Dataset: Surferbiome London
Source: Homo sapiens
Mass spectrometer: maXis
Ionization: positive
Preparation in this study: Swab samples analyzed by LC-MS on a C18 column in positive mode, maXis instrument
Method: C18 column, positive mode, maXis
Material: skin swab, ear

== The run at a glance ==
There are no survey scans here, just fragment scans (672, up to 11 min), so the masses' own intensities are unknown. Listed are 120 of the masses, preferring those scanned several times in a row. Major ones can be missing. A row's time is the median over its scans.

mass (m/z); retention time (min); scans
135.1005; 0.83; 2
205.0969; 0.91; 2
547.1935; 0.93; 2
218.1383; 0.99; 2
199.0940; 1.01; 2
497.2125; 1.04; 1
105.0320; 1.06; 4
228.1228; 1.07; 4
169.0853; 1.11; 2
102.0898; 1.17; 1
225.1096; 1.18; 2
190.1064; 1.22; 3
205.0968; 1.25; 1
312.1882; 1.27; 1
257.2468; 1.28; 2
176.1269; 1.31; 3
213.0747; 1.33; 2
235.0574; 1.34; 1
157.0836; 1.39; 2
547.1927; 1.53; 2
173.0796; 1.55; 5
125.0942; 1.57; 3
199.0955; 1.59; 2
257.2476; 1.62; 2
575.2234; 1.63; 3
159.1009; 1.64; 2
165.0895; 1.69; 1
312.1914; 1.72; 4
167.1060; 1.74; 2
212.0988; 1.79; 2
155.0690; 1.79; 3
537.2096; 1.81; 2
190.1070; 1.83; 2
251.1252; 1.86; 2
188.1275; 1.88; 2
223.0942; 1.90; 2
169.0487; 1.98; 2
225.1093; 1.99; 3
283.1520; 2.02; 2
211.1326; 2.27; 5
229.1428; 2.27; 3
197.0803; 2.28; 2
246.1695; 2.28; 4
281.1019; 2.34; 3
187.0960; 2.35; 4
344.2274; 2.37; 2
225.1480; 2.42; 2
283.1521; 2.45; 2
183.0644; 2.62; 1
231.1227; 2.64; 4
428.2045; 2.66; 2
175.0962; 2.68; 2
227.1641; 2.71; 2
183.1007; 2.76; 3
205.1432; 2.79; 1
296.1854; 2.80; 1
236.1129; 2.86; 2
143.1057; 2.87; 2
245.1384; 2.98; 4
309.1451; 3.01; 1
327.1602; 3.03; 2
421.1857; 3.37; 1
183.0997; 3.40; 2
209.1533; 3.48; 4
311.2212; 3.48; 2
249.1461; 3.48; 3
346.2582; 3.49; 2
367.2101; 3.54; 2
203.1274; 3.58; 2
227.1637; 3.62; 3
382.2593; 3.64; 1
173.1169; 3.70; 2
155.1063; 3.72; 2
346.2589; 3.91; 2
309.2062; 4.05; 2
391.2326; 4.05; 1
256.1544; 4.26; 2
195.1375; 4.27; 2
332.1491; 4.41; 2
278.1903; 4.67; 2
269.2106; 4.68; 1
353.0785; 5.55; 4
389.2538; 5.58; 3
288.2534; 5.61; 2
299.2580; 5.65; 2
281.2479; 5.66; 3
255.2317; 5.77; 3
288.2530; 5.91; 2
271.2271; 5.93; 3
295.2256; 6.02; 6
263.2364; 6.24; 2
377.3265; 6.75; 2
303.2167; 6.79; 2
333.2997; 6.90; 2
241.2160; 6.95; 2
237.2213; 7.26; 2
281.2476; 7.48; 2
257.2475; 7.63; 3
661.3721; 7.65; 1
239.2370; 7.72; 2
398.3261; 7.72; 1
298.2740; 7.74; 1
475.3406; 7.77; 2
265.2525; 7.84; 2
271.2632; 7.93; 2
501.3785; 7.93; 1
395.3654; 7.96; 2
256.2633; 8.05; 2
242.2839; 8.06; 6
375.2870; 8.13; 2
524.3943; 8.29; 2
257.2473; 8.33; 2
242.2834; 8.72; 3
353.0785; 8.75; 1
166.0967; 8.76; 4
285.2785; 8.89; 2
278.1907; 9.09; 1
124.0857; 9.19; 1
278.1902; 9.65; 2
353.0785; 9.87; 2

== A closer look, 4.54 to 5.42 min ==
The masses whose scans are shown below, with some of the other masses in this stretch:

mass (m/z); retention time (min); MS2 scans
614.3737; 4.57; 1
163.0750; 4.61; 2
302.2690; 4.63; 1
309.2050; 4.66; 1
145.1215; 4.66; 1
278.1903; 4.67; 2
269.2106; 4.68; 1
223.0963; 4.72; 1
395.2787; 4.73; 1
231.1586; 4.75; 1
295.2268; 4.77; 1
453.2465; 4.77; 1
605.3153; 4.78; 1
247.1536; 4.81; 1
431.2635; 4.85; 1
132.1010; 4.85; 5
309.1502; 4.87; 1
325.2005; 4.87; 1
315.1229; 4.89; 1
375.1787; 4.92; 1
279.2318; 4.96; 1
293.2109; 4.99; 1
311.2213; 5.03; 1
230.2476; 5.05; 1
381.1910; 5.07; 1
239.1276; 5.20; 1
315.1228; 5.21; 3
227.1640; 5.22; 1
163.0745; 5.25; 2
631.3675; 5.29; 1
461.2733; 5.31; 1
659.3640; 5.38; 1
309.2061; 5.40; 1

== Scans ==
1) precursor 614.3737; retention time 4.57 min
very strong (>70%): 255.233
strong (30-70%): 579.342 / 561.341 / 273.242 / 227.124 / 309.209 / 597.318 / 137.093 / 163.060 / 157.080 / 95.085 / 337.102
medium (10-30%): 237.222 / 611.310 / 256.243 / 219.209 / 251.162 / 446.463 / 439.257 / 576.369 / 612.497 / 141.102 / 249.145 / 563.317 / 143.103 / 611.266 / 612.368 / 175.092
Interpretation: Low-mass fragments fit 95.085 C7H11+.

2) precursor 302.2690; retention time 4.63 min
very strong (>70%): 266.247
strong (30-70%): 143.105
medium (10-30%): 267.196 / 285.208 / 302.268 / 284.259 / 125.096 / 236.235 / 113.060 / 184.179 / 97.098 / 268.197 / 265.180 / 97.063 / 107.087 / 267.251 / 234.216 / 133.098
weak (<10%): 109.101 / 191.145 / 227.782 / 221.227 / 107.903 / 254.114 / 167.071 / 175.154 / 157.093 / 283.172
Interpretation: Tentative composition C17H36NO3+.

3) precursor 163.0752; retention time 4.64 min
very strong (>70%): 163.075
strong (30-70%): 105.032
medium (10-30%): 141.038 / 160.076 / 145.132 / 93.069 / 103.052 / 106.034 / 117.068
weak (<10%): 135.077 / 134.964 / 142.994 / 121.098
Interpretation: Ion C10H11O2+, likely [M+H]+ of C10H10O2; structure open.

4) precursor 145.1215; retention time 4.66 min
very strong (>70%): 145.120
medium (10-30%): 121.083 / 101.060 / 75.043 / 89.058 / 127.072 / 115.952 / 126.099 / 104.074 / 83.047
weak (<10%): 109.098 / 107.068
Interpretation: Precursor loses C4H8 to 89.058. Low-mass fragments fit 101.060 C5H9O2+, 89.058 C4H9O2+, 75.043 C3H7O2+.

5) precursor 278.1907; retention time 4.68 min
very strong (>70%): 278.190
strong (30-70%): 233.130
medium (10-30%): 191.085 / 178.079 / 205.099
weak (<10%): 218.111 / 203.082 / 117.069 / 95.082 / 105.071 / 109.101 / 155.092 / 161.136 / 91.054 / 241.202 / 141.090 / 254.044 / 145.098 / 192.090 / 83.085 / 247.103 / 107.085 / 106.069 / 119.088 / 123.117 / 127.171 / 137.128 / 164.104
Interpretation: Ion formula C20H24N+; adduct and structure open.

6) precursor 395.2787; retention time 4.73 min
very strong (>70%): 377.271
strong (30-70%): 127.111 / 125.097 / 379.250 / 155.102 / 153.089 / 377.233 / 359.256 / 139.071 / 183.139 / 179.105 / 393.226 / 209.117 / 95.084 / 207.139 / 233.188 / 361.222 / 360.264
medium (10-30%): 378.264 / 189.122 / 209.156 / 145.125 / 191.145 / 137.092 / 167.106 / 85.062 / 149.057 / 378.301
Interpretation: Tentative composition C23H39O5+. This scan alone may not settle the call.

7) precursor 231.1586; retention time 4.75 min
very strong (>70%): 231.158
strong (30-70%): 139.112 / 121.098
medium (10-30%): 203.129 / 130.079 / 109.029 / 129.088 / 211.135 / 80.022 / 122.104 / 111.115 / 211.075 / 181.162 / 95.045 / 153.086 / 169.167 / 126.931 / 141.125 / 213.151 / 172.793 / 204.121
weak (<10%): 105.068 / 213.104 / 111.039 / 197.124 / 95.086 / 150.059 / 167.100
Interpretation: Tentative composition C12H23O4+.

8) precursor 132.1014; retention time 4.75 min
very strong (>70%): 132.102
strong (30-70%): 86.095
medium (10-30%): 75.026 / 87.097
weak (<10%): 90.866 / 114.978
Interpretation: Tentative composition C6H14NO2+.

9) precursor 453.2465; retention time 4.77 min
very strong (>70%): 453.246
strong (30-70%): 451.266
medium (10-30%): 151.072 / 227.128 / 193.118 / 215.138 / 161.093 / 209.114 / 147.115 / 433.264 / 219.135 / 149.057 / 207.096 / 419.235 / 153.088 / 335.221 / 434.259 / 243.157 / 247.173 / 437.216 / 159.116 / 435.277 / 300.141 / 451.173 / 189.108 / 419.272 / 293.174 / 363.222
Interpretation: Low-mass fragments fit 159.116 C12H15+.

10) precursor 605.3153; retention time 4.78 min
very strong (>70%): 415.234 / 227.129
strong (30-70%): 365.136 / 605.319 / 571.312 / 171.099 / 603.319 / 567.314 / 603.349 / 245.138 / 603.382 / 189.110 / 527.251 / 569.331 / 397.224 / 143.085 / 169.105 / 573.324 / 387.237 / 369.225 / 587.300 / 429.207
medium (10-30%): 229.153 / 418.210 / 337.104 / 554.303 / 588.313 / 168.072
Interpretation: Precursor loses H2O to 587.300. Low-mass fragments fit 143.085 C11H11+.

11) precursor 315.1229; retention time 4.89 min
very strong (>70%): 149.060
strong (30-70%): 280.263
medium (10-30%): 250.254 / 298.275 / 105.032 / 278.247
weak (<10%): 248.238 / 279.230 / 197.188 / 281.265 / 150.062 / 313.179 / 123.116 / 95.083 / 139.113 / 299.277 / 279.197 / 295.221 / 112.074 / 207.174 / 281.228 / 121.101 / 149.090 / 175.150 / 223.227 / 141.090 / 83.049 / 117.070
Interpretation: Ion C18H19O5+, likely [M+H]+ of C18H18O5; structure open. Some main peaks are unassigned, so the spectrum may be mixed.

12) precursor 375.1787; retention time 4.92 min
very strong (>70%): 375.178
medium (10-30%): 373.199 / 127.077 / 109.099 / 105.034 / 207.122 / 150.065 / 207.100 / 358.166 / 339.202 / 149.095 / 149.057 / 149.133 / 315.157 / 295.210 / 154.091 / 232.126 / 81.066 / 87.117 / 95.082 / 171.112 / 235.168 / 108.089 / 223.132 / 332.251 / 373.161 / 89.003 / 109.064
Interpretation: Tentative composition C19H28NaO6+. Another ion of the same compound would help confirm this.
Peak formulas, by exact mass: 375.178: C19H28NaO6+ precursor; 235.168: C15H23O2+; 223.132: C13H19O3+; 207.122: C9H19O5+; 149.133: C11H17+; 149.095: C10H13O+; 149.057: C7H10NaO2+; 109.064: C7H9O+; 105.034: C7H5O+; 87.117: C6H15+

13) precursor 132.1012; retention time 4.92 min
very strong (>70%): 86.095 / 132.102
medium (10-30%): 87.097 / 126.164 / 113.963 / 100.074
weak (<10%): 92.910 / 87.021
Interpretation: Tentative composition C6H14NO2+. This scan alone may not settle the call.

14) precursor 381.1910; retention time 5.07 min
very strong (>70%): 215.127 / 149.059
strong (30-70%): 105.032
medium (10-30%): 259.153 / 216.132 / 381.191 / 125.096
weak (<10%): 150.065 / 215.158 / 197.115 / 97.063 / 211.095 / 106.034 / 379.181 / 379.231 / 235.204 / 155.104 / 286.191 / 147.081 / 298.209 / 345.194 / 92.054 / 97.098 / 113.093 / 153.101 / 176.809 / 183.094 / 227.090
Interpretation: Tentative composition C20H29O7+. Another ion of the same compound would help confirm this.
Peak formulas, by exact mass: 381.191: C20H29O7+ precursor; 259.153: C13H23O5+; 235.204: C16H27O+; 227.090: C11H15O5+; 215.127: C11H19O4+; 211.095: C11H15O4+; 149.059: C9H9O2+; 125.096: C8H13O+

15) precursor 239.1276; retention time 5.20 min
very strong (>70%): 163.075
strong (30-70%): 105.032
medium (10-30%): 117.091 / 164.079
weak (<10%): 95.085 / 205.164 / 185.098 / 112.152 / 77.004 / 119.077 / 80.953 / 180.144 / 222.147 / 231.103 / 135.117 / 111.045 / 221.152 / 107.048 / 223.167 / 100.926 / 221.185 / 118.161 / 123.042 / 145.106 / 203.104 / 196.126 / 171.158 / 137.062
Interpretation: Ion C13H19O4+, likely [M+H]+ of C13H18O4; structure open. Likely class: Benzene and substituted derivatives.
Structure candidates for C13H18O4 [M+H]+, most likely first: 1-(2-hydroxypropoxy)propan-2-yl benzoate, CC(O)COCC(C)OC(=O)c1ccccc1, p=0.37; 1-(1-hydroxypropan-2-yloxy)propan-2-yl benzoate, CC(CO)OCC(C)OC(=O)c1ccccc1, p=0.11; something else, p=0.52
Peak formulas, by exact mass: 163.075: C10H11O2+ (C3H8O2 lost); 135.117: C10H15+; 117.091: C6H13O2+; 105.032: C7H5O+; 95.085: C7H11+

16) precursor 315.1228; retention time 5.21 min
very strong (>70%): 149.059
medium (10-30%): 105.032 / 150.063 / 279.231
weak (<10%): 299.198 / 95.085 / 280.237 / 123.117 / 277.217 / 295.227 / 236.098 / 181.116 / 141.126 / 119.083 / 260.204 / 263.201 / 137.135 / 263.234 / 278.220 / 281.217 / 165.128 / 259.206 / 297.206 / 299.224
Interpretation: [M+H]+ of C18H18O5; best candidate, uncertain: Diethylene glycol dibenzoate, O=C(OCCOCCOC(=O)c1ccccc1)c1ccccc1. This scan alone may not settle the call.
Structure candidates for C18H18O5 [M+H]+, most likely first: Diethylene glycol dibenzoate, O=C(OCCOCCOC(=O)c1ccccc1)c1ccccc1, p=0.50; something else, p=0.50
Peak formulas, by exact mass: 149.059: C9H9O2+; 105.032: C7H5O+; 95.085: C7H11+

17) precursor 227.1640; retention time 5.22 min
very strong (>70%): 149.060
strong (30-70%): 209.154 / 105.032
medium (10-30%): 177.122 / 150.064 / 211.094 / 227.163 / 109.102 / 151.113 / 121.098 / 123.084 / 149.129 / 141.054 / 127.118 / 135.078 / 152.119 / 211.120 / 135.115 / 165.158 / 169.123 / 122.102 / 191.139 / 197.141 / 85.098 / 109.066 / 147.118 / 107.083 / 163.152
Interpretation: Tentative composition C13H23O3+. Some main peaks are unassigned, so the spectrum may be mixed.

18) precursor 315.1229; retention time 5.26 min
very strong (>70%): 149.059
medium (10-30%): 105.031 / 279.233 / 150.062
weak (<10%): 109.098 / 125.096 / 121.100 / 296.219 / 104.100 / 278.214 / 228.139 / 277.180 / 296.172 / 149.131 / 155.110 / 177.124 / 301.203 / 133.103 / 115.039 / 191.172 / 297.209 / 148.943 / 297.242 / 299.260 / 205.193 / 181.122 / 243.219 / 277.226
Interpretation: [M+H]+ of C18H18O5; best candidate, uncertain: Diethylene glycol dibenzoate, O=C(OCCOCCOC(=O)c1ccccc1)c1ccccc1.
Structure candidates for C18H18O5 [M+H]+, most likely first: Diethylene glycol dibenzoate, O=C(OCCOCCOC(=O)c1ccccc1)c1ccccc1, p=0.54; something else, p=0.46
Peak formulas, by exact mass: 149.059: C9H9O2+; 125.096: C8H13O+; 121.100: C9H13+

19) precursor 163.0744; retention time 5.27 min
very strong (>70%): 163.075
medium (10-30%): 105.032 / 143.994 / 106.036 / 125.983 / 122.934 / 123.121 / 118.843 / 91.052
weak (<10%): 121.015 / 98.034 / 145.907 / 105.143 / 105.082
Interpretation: Ion formula C10H11O2+; adduct and structure open. This scan alone may not settle the call.

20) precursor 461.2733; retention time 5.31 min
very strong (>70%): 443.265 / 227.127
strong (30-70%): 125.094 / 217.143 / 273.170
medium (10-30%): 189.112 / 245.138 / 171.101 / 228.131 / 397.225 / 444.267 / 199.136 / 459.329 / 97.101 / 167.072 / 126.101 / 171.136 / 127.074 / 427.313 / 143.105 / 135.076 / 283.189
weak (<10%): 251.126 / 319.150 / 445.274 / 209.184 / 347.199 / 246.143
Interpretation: Tentative composition C23H41O9+.
Peak formulas, by exact mass: 443.265: C23H39O8+ (H2O lost); 283.189: C16H27O4+; 273.170: C14H25O5+; 251.126: C14H19O4+; 245.138: C12H21O5+; 227.127: C12H19O4+; 217.143: C11H21O4+; 189.112: C9H17O4+; 171.136: C10H19O2+; 171.101: C9H15O3+; 143.105: C8H15O2+; 127.074: C7H11O2+; 97.101: C7H13+

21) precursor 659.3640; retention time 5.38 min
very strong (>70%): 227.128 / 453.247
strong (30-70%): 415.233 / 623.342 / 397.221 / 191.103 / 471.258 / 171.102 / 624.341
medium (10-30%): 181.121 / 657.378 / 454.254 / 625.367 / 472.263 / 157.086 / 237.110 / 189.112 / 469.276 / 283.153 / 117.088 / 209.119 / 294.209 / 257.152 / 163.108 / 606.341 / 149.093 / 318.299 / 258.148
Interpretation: Tentative composition C33H55O13+. This scan alone may not settle the call.
Peak formulas, by exact mass: 623.342: C33H51O11+ (2 H2O lost); 606.341: C33H50O10+•; 472.263: C24H40O9+•; 471.258: C24H39O9+; 469.276: C25H41O8+; 454.254: C24H38O8+•; 453.247: C24H37O8+; 415.233: C21H35O8+; 397.221: C21H33O7+; 283.153: C15H23O5+; 257.152: C17H21O2+; 237.110: C13H17O4+; 227.128: C12H19O4+; 189.112: C9H17O4+; 181.121: C11H17O2+; 157.086: C8H13O3+

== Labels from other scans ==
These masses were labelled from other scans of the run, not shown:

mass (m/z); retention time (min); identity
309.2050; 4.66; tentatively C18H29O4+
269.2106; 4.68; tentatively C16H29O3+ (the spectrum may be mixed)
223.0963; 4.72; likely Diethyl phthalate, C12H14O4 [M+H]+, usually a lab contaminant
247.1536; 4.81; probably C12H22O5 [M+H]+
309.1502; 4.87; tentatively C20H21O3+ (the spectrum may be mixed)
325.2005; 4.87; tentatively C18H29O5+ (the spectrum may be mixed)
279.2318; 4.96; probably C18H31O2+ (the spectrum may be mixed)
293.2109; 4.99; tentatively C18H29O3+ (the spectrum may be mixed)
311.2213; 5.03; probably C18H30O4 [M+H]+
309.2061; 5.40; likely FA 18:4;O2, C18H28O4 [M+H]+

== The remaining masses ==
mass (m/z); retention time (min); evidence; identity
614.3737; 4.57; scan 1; unknown
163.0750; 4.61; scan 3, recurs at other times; probably C10H10O2 [M+H]+ (perhaps background, or a peak's tail)
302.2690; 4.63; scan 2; tentatively C17H36NO3+
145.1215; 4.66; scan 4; unknown
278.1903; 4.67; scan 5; probably C20H24N+
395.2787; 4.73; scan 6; tentatively C23H39O5+
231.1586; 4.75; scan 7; tentatively C12H23O4+
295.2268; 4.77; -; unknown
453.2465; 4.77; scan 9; unknown
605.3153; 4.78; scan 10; unknown
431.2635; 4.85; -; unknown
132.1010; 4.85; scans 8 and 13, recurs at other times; tentatively C6H14NO2+ (perhaps background, or a peak's tail)
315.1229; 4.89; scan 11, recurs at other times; probably C18H18O5 [M+H]+ (the spectrum may be mixed) (perhaps background, or a peak's tail)
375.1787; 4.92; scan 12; tentatively C19H28NaO6+
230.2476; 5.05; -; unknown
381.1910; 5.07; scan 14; tentatively C20H29O7+
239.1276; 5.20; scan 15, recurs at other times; probably C13H18O4 [M+H]+ (perhaps background, or a peak's tail)
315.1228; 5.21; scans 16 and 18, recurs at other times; tentatively Diethylene glycol dibenzoate, C18H18O5 [M+H]+, usually a lab contaminant (perhaps background, or a peak's tail)
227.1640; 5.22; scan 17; tentatively C13H23O3+ (the spectrum may be mixed)
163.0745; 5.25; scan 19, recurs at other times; probably C10H11O2+ (perhaps background, or a peak's tail)
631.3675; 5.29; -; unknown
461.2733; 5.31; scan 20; tentatively C23H41O9+
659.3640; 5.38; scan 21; tentatively C33H55O13+